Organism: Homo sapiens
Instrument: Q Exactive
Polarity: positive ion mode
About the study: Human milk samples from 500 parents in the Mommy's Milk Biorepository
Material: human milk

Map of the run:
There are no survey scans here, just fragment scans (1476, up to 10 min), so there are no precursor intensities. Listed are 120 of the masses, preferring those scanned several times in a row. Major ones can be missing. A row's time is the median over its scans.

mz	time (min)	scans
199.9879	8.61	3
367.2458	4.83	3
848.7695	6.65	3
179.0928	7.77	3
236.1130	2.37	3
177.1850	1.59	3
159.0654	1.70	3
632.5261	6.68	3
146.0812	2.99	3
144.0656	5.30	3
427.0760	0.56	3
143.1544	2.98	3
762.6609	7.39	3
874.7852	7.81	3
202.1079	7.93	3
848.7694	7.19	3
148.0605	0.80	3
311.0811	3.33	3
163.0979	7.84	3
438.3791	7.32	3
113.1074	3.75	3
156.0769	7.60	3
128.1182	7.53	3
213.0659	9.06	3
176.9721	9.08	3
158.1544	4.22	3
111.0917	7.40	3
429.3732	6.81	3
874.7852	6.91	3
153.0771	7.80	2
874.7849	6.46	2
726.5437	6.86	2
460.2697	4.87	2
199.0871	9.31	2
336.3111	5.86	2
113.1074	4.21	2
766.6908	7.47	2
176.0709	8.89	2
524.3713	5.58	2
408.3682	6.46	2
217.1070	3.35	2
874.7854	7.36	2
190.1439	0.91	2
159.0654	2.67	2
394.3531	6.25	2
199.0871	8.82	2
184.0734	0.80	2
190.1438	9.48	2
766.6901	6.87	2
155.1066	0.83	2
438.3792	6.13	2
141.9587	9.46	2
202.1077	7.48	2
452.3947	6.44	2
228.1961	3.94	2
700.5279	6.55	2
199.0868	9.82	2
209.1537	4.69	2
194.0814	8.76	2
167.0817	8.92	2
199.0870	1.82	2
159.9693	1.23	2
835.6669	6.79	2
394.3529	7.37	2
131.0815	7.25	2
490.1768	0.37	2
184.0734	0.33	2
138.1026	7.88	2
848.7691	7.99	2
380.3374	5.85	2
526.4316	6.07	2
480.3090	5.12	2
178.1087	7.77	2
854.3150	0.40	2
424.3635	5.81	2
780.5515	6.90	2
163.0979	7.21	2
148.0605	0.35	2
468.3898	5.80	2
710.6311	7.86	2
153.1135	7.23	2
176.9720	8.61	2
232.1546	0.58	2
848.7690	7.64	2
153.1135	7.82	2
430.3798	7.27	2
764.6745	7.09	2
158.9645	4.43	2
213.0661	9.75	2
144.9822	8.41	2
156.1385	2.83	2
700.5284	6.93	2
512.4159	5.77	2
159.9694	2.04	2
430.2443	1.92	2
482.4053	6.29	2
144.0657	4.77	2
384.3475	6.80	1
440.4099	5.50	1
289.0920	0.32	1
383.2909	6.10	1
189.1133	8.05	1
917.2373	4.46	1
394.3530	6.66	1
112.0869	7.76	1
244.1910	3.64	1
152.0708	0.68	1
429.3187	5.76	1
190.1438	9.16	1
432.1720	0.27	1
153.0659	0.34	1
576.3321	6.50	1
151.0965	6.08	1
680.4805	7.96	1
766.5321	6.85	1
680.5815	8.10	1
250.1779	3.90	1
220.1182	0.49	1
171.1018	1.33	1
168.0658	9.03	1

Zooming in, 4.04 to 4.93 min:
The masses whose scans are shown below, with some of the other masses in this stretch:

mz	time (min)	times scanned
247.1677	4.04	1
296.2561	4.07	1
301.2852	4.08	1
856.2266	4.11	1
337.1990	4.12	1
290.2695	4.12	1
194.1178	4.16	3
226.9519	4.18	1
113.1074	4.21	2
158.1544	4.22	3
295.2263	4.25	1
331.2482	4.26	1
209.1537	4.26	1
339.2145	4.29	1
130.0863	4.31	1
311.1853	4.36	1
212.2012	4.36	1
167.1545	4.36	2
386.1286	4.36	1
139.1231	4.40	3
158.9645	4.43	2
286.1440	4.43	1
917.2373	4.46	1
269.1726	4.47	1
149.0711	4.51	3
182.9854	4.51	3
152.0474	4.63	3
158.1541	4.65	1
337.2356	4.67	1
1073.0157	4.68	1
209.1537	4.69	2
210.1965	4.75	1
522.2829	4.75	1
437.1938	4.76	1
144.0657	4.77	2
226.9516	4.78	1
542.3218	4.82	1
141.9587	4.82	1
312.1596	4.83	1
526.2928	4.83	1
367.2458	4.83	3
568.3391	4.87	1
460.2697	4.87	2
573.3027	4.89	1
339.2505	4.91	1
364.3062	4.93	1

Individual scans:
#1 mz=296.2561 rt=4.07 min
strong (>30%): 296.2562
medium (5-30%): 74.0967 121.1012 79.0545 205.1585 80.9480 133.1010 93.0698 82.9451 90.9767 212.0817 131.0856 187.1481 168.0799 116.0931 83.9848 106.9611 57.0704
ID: Best ion formula, uncertain: C16H35NNaO2+. Another ion of the same compound would help confirm this.

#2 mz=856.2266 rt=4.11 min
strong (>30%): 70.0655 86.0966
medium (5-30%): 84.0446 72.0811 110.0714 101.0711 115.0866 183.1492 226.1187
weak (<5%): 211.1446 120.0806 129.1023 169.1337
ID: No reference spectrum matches. No confident formula. Low-mass fragments fit 115.0866 C5H11N2O+, 110.0714 C5H8N3+, 101.0711 C4H9N2O+, 86.0966 C5H12N+, 84.0446 C4H6NO+, 72.0811 C4H10N+, 70.0655 C4H8N+. Often a marker: 86.0966 (leucine or isoleucine immonium), 84.0446 (glutamate or glutamine fragment), 70.0655 (proline immonium); isomers are possible.

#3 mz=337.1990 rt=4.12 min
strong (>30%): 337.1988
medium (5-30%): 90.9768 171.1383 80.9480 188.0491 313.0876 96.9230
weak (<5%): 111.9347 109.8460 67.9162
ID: Best ion formula, uncertain: C17H30NaO5+. Another ion of the same compound would help confirm this.

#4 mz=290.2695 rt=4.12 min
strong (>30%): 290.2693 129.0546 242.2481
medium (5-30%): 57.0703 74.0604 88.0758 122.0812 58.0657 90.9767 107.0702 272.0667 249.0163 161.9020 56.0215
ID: Ion formula C16H36NO3+; adduct and structure open. Confidence 0.98.
Peak formulas, by exact mass:
57.0703: C4H9+
58.0657: C3H8N+
74.0604: C3H8NO+
88.0758: C4H10NO+
107.0702: C4H11O3+
122.0812: C4H12NO3+
242.2481: C15H32NO+
290.2693: C16H36NO3+ precursor

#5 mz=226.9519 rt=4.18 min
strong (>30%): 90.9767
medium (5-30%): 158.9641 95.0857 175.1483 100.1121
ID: Likely salt cluster ion. Confidence 0.97.

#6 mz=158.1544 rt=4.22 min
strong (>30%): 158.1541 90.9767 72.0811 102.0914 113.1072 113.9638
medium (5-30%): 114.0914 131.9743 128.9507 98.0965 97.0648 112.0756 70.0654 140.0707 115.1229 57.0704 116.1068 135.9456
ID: C9H20NO+; most likely C9H19NO as [M+H]+. No structure assigned.

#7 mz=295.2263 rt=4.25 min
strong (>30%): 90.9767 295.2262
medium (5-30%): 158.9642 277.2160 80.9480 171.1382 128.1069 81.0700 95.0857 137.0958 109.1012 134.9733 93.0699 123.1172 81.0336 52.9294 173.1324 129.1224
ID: Ion formula C18H31O3+; adduct and structure open. This scan alone may not settle the call. Some main peaks are unassigned, so the spectrum may be mixed.

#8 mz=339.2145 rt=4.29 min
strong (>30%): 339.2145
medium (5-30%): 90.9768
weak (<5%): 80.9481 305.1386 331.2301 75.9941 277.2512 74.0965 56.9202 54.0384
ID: Best ion formula, uncertain: C17H32NaO5+. Another ion of the same compound would help confirm this.

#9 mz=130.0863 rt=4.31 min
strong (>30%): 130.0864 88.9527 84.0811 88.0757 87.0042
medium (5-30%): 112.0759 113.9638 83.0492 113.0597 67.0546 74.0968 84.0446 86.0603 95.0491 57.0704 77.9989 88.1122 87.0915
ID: C6H12NO2+; most likely C6H11NO2 as [M+H]+. No structure assigned. Confidence 0.78.
Peak formulas, by exact mass:
57.0704: C4H9+
67.0546: C5H7+
74.0968: C4H12N+
83.0492: C5H7O+
84.0446: C4H6NO+
84.0811: C5H10N+
86.0603: C4H8NO+
88.0757: C4H10NO+
95.0491: C6H7O+
112.0759: C6H10NO+
113.0597: C6H9O2+
130.0864: C6H12NO2+ precursor

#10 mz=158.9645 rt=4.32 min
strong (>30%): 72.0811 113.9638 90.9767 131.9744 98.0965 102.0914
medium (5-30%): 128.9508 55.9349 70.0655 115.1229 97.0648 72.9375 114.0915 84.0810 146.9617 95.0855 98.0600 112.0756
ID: Likely salt cluster ion. This scan alone may not settle the call. Confidence 0.78.

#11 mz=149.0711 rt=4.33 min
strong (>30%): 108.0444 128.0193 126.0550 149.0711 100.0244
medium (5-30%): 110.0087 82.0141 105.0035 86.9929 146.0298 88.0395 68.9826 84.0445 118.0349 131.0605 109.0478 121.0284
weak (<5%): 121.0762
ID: Ion formula C8H9N2O+; adduct and structure open. This scan alone may not settle the call. Some main peaks are unassigned, so the spectrum may be mixed.

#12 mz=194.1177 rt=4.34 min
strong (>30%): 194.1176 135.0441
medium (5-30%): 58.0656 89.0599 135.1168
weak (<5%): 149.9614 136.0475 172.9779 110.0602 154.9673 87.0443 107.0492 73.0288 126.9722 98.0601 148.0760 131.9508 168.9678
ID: Best ion formula, uncertain: C11H16NO2+. Confidence 0.66.
Peak formulas, by exact mass:
58.0656: C3H8N+
73.0288: C3H5O2+
87.0443: C4H7O2+
98.0601: C5H8NO+
107.0492: C7H7O+
110.0602: C6H8NO+
135.0441: C8H7O2+
135.1168: C10H15+
148.0760: C9H10NO+
194.1176: C11H16NO2+ precursor
Chance of each structure for C11H16NO2 [M]+:
(3-carboxyphenyl)methyl-trimethylazanium, C[N+](C)(C)Cc1cccc(C(=O)O)c1, p=0.42
(4-carboxyphenyl)methyl-trimethylazanium, C[N+](C)(C)Cc1ccc(C(=O)O)cc1, p=0.05
something else, p=0.53

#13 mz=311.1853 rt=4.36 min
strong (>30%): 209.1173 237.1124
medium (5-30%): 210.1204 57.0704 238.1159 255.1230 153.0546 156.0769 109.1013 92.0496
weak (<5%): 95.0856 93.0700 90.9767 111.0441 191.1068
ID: C17H27O5+; most likely C17H26O5 as [M+H]+. No structure assigned. Confidence 0.80.
Peak formulas, by exact mass:
57.0704: C4H9+
93.0700: C7H9+
95.0856: C7H11+
109.1013: C8H13+
111.0441: C6H7O2+
153.0546: C8H9O3+
191.1068: C12H15O2+
209.1173: C12H17O3+
237.1124: C13H17O4+
255.1230: C13H19O5+

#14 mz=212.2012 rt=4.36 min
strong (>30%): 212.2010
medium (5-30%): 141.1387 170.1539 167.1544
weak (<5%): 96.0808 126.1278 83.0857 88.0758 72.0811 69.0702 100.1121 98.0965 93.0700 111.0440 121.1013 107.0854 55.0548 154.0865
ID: Best ion formula, uncertain: C13H26NO+. Confidence 0.90.
Peak formulas, by exact mass:
55.0548: C4H7+
69.0702: C5H9+
72.0811: C4H10N+
83.0857: C6H11+
88.0758: C4H10NO+
93.0700: C7H9+
96.0808: C6H10N+
98.0965: C6H12N+
100.1121: C6H14N+
107.0854: C8H11+
126.1278: C8H16N+
170.1539: C10H20NO+
212.2010: C13H26NO+ precursor

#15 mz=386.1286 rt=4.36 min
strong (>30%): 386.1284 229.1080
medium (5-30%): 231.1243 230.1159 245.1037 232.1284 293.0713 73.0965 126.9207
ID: C18H20N5O3S+; most likely C18H19N5O3S as [M+H]+. No structure assigned. Confidence 0.81.
Peak formulas, by exact mass:
229.1080: C12H13N4O+
230.1159: C12H14N4O+•
231.1243: C12H15N4O+
245.1037: C12H13N4O2+
293.0713: C12H13N4O3S+
386.1284: C18H20N5O3S+ precursor
Chance of each structure for C18H19N5O3S [M+H]+:
Nc1ccc(S(=O)(=O)Nc2nc3ccccc3nc2N2CCOCC2)cc1, p=0.30
something else, p=0.70

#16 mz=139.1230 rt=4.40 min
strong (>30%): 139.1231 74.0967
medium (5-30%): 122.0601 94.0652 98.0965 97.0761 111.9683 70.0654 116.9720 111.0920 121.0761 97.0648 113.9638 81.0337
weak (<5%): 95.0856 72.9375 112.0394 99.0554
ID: Best ion formula, uncertain: C8H15N2+. Confidence 0.85.
Peak formulas, by exact mass:
70.0654: C4H8N+
74.0967: C4H12N+
94.0652: C6H8N+
95.0856: C7H11+
97.0761: C5H9N2+
98.0965: C6H12N+
111.0920: C6H11N2+
139.1231: C8H15N2+ precursor

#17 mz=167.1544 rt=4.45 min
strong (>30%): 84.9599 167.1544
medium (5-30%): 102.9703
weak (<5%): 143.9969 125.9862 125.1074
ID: Best ion formula, uncertain: C10H19N2+. This spectrum alone may not be enough to confirm it. Some main peaks are unassigned, so the spectrum may be mixed.

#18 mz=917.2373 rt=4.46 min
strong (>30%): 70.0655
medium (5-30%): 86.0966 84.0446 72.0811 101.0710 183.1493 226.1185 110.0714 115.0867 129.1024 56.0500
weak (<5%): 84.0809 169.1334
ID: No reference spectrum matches. No confident formula. Low-mass fragments fit 129.1024 C6H13N2O+, 115.0867 C5H11N2O+, 110.0714 C5H8N3+, 101.0710 C4H9N2O+, 86.0966 C5H12N+, 84.0446 C4H6NO+, 72.0811 C4H10N+, 70.0655 C4H8N+. Often a marker: 86.0966 (leucine or isoleucine immonium), 84.0446 (glutamate or glutamine fragment), 70.0655 (proline immonium); isomers are possible.

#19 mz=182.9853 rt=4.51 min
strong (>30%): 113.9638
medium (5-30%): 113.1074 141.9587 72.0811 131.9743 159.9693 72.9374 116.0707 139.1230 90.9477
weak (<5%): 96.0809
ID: Likely inorganic or metal-containing ion. Confidence 0.80.

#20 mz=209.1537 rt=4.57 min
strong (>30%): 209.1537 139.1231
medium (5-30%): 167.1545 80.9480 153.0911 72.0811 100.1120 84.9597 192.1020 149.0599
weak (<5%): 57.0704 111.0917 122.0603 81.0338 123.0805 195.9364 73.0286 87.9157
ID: Best ion formula, uncertain: C13H21O2+. This scan alone may not settle the call. Some main peaks are unassigned, so the spectrum may be mixed.

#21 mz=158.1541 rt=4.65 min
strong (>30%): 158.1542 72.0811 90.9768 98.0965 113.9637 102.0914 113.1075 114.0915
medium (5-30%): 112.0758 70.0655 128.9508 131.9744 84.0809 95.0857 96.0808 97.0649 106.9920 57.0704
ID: C9H20NO+; most likely C9H19NO as [M+H]+. No structure assigned. Confidence 0.86.
Peak formulas, by exact mass:
57.0704: C4H9+
70.0655: C4H8N+
72.0811: C4H10N+
84.0809: C5H10N+
95.0857: C7H11+
96.0808: C6H10N+
98.0965: C6H12N+
102.0914: C5H12NO+
114.0915: C6H12NO+
158.1542: C9H20NO+ precursor
Chance of each structure for C9H19NO [M+H]+:
N-(2-methylpropyl)pentanamide, CCCCC(=O)NCC(C)C, p=0.11
3-methyl-N-(2-methylpropyl)butanamide, CC(C)CNC(=O)CC(C)C, p=0.08
N,N-dibutylformamide, CCCCN(C=O)CCCC, p=0.04
something else, p=0.77

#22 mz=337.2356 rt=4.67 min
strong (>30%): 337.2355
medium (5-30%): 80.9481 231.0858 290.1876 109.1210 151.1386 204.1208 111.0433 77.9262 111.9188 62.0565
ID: Best ion formula, uncertain: C18H34NaO4+. This scan alone may not settle the call.

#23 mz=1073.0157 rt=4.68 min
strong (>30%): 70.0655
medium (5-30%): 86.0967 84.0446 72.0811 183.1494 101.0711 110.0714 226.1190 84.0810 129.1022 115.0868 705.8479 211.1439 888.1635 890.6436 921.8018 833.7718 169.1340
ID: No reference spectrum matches. No confident formula. Low-mass fragments fit 169.1340 C9H17N2O+, 129.1022 C6H13N2O+, 115.0868 C5H11N2O+, 110.0714 C5H8N3+, 101.0711 C4H9N2O+, 86.0967 C5H12N+, 84.0810 C5H10N+, 84.0446 C4H6NO+, 72.0811 C4H10N+, 70.0655 C4H8N+. Often a marker: 110.0714 (histidine immonium), 86.0967 (leucine or isoleucine immonium), 84.0446 (glutamate or glutamine fragment); isomers are possible.

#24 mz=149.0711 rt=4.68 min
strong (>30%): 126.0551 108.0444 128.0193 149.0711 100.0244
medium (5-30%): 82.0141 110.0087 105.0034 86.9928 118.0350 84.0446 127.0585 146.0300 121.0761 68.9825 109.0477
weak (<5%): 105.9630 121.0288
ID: Best ion formula, uncertain: C8H9N2O+. Some main peaks are unassigned, so the spectrum may be mixed.

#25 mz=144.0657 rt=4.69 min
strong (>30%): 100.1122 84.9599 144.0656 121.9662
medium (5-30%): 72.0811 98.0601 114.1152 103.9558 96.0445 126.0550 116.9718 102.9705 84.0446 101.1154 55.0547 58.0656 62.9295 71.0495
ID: Ion formula C6H10NO3+; adduct and structure open. Another ion of the same compound would help confirm this. Some main peaks are unassigned, so the spectrum may be mixed.

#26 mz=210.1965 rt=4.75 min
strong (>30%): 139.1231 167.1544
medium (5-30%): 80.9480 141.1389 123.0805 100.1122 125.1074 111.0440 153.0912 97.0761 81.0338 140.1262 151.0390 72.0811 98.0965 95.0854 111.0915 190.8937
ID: Best ion formula, uncertain: C12H24N3+. Confidence 0.89.
Peak formulas, by exact mass:
72.0811: C4H10N+
95.0854: C7H11+
97.0761: C5H9N2+
98.0965: C6H12N+
100.1122: C6H14N+
111.0915: C6H11N2+
125.1074: C7H13N2+
139.1231: C8H15N2+
141.1389: C8H17N2+
167.1544: C10H19N2+

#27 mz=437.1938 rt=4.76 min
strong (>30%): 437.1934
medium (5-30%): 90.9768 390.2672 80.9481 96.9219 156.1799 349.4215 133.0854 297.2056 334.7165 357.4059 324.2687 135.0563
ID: Best ion formula, uncertain: C24H30NaO6+. This scan alone may not settle the call.

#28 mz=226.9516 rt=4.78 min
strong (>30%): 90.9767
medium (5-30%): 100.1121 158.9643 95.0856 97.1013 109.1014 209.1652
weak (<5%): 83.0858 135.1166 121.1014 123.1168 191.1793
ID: Likely salt cluster ion. Confidence 0.97.

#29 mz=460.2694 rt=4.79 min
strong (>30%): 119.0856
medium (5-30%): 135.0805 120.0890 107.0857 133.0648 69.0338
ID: C26H38NO6+; most likely C26H34O6 as [M+NH4]+. No structure assigned. This scan alone may not settle the call. Confidence 0.76.
Peak formulas, by exact mass:
69.0338: C4H5O+
107.0857: C8H11+
119.0856: C9H11+
133.0648: C9H9O+
135.0805: C9H11O+

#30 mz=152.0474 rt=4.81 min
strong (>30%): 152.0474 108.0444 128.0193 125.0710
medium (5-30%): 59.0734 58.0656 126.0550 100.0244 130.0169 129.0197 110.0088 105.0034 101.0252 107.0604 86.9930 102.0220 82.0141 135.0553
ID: Ion formula C6H11KNO+; adduct and structure open. Another ion of the same compound would help confirm this. Some main peaks are unassigned, so the spectrum may be mixed.

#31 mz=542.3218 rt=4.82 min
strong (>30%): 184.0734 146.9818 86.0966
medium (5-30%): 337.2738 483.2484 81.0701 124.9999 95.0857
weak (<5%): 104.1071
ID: Best ion formula, uncertain: C26H50NNaO7P+. Confidence 0.87. Likely class: Glycerophospholipids.
Peak formulas, by exact mass:
81.0701: C6H9+
86.0966: C5H12N+
95.0857: C7H11+
104.1071: C5H14NO+
146.9818: C2H5NaO4P+
337.2738: C21H37O3+
483.2484: C23H41NaO7P+

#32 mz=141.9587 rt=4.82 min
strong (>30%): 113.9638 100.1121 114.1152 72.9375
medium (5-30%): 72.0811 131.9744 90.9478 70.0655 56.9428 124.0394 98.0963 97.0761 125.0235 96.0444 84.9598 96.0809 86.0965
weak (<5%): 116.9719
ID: Likely inorganic or metal-containing ion. Confidence 0.80.

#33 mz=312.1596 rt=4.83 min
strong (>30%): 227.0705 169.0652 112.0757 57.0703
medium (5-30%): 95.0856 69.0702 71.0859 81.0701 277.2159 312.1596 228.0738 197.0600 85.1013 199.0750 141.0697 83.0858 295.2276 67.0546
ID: Tentatively Piperettine, O=C(C=CC=CC=Cc1ccc2c(c1)OCO2)N1CCCCC1 (C19H21NO3, [M+H]+). Confidence 0.52. Likely class: Benzodioxoles.
Peak formulas, by exact mass:
57.0703: C4H9+
67.0546: C5H7+
69.0702: C5H9+
71.0859: C5H11+
81.0701: C6H9+
83.0858: C6H11+
85.1013: C6H13+
95.0856: C7H11+
112.0757: C6H10NO+
141.0697: C11H9+
169.0652: C12H9O+
197.0600: C13H9O2+
199.0750: C13H11O2+
227.0705: C14H11O3+
312.1596: C19H22NO3+ precursor
Chance of each structure for C19H21NO3 [M+H]+:
Piperettine, O=C(C=CC=CC=Cc1ccc2c(c1)OCO2)N1CCCCC1, p=0.52
something else, p=0.48

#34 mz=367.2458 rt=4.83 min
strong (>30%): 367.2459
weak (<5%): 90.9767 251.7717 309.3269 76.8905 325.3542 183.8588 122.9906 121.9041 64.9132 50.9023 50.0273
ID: Ion formula C19H36NaO5+; adduct and structure open. Another ion of the same compound would help confirm this.

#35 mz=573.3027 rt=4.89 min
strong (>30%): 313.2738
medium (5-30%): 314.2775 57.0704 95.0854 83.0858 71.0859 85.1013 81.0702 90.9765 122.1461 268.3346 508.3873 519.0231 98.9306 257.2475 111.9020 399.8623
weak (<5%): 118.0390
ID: Probably LPI 16:0, C25H49O12P, as [M+H]+. This scan alone may not settle the call. Confidence 0.71.
Peak formulas, by exact mass:
57.0704: C4H9+
71.0859: C5H11+
81.0702: C6H9+
83.0858: C6H11+
85.1013: C6H13+
95.0854: C7H11+
257.2475: C16H33O2+
313.2738: C19H37O3+

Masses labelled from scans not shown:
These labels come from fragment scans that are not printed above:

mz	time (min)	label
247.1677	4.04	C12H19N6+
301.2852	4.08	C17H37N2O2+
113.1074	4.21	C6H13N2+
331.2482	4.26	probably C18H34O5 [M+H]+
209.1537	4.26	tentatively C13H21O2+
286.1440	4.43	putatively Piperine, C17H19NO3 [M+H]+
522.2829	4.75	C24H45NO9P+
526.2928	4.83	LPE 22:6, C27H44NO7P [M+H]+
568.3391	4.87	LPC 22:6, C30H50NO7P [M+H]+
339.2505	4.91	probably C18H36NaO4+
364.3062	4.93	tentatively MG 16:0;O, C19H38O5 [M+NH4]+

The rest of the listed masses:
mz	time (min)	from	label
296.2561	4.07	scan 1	tentatively C16H35NNaO2+
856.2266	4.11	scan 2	unknown
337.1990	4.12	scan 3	tentatively C17H30NaO5+
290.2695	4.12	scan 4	C16H36NO3+
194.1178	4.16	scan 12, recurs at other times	tentatively C11H16NO2+ (perhaps background, or a peak's tail)
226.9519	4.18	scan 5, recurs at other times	probably a salt cluster ion (perhaps background, or a peak's tail)
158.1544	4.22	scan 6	probably C9H19NO [M+H]+
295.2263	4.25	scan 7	probably C18H31O3+ (the spectrum may be mixed)
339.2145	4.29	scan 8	tentatively C17H32NaO5+
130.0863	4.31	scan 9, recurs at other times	probably C6H11NO2 [M+H]+ (perhaps background, or a peak's tail)
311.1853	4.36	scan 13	probably C17H26O5 [M+H]+
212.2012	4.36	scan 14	tentatively C13H26NO+
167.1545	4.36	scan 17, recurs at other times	tentatively C10H19N2+ (the spectrum may be mixed) (perhaps background, or a peak's tail)
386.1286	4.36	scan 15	probably C18H19N5O3S [M+H]+
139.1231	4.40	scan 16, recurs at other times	tentatively C8H15N2+ (perhaps background, or a peak's tail)
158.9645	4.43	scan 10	probably a salt cluster ion
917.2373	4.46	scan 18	unknown
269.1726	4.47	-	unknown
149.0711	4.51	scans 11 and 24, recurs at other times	probably C8H9N2O+ (the spectrum may be mixed) (perhaps background, or a peak's tail)
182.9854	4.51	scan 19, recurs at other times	probably an inorganic or metal-containing ion (perhaps background, or a peak's tail)
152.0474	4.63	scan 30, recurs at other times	probably C6H11KNO+ (the spectrum may be mixed) (perhaps background, or a peak's tail)
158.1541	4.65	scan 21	probably C9H19NO [M+H]+
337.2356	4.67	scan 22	tentatively C18H34NaO4+
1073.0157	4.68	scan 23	unknown
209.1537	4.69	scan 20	tentatively C13H21O2+ (the spectrum may be mixed)
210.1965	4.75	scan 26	tentatively C12H24N3+
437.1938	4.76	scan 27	tentatively C24H30NaO6+
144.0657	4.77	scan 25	probably C6H10NO3+ (the spectrum may be mixed)
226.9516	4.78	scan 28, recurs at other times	probably a salt cluster ion (perhaps background, or a peak's tail)
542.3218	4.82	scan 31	tentatively C26H50NNaO7P+
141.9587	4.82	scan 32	probably an inorganic or metal-containing ion
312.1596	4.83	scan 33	tentatively Piperettine, C19H21NO3 [M+H]+
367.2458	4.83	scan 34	probably C19H36NaO5+
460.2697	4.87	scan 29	probably C26H34O6 [M+NH4]+
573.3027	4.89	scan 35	likely LPI 16:0, C25H49O12P [M+H]+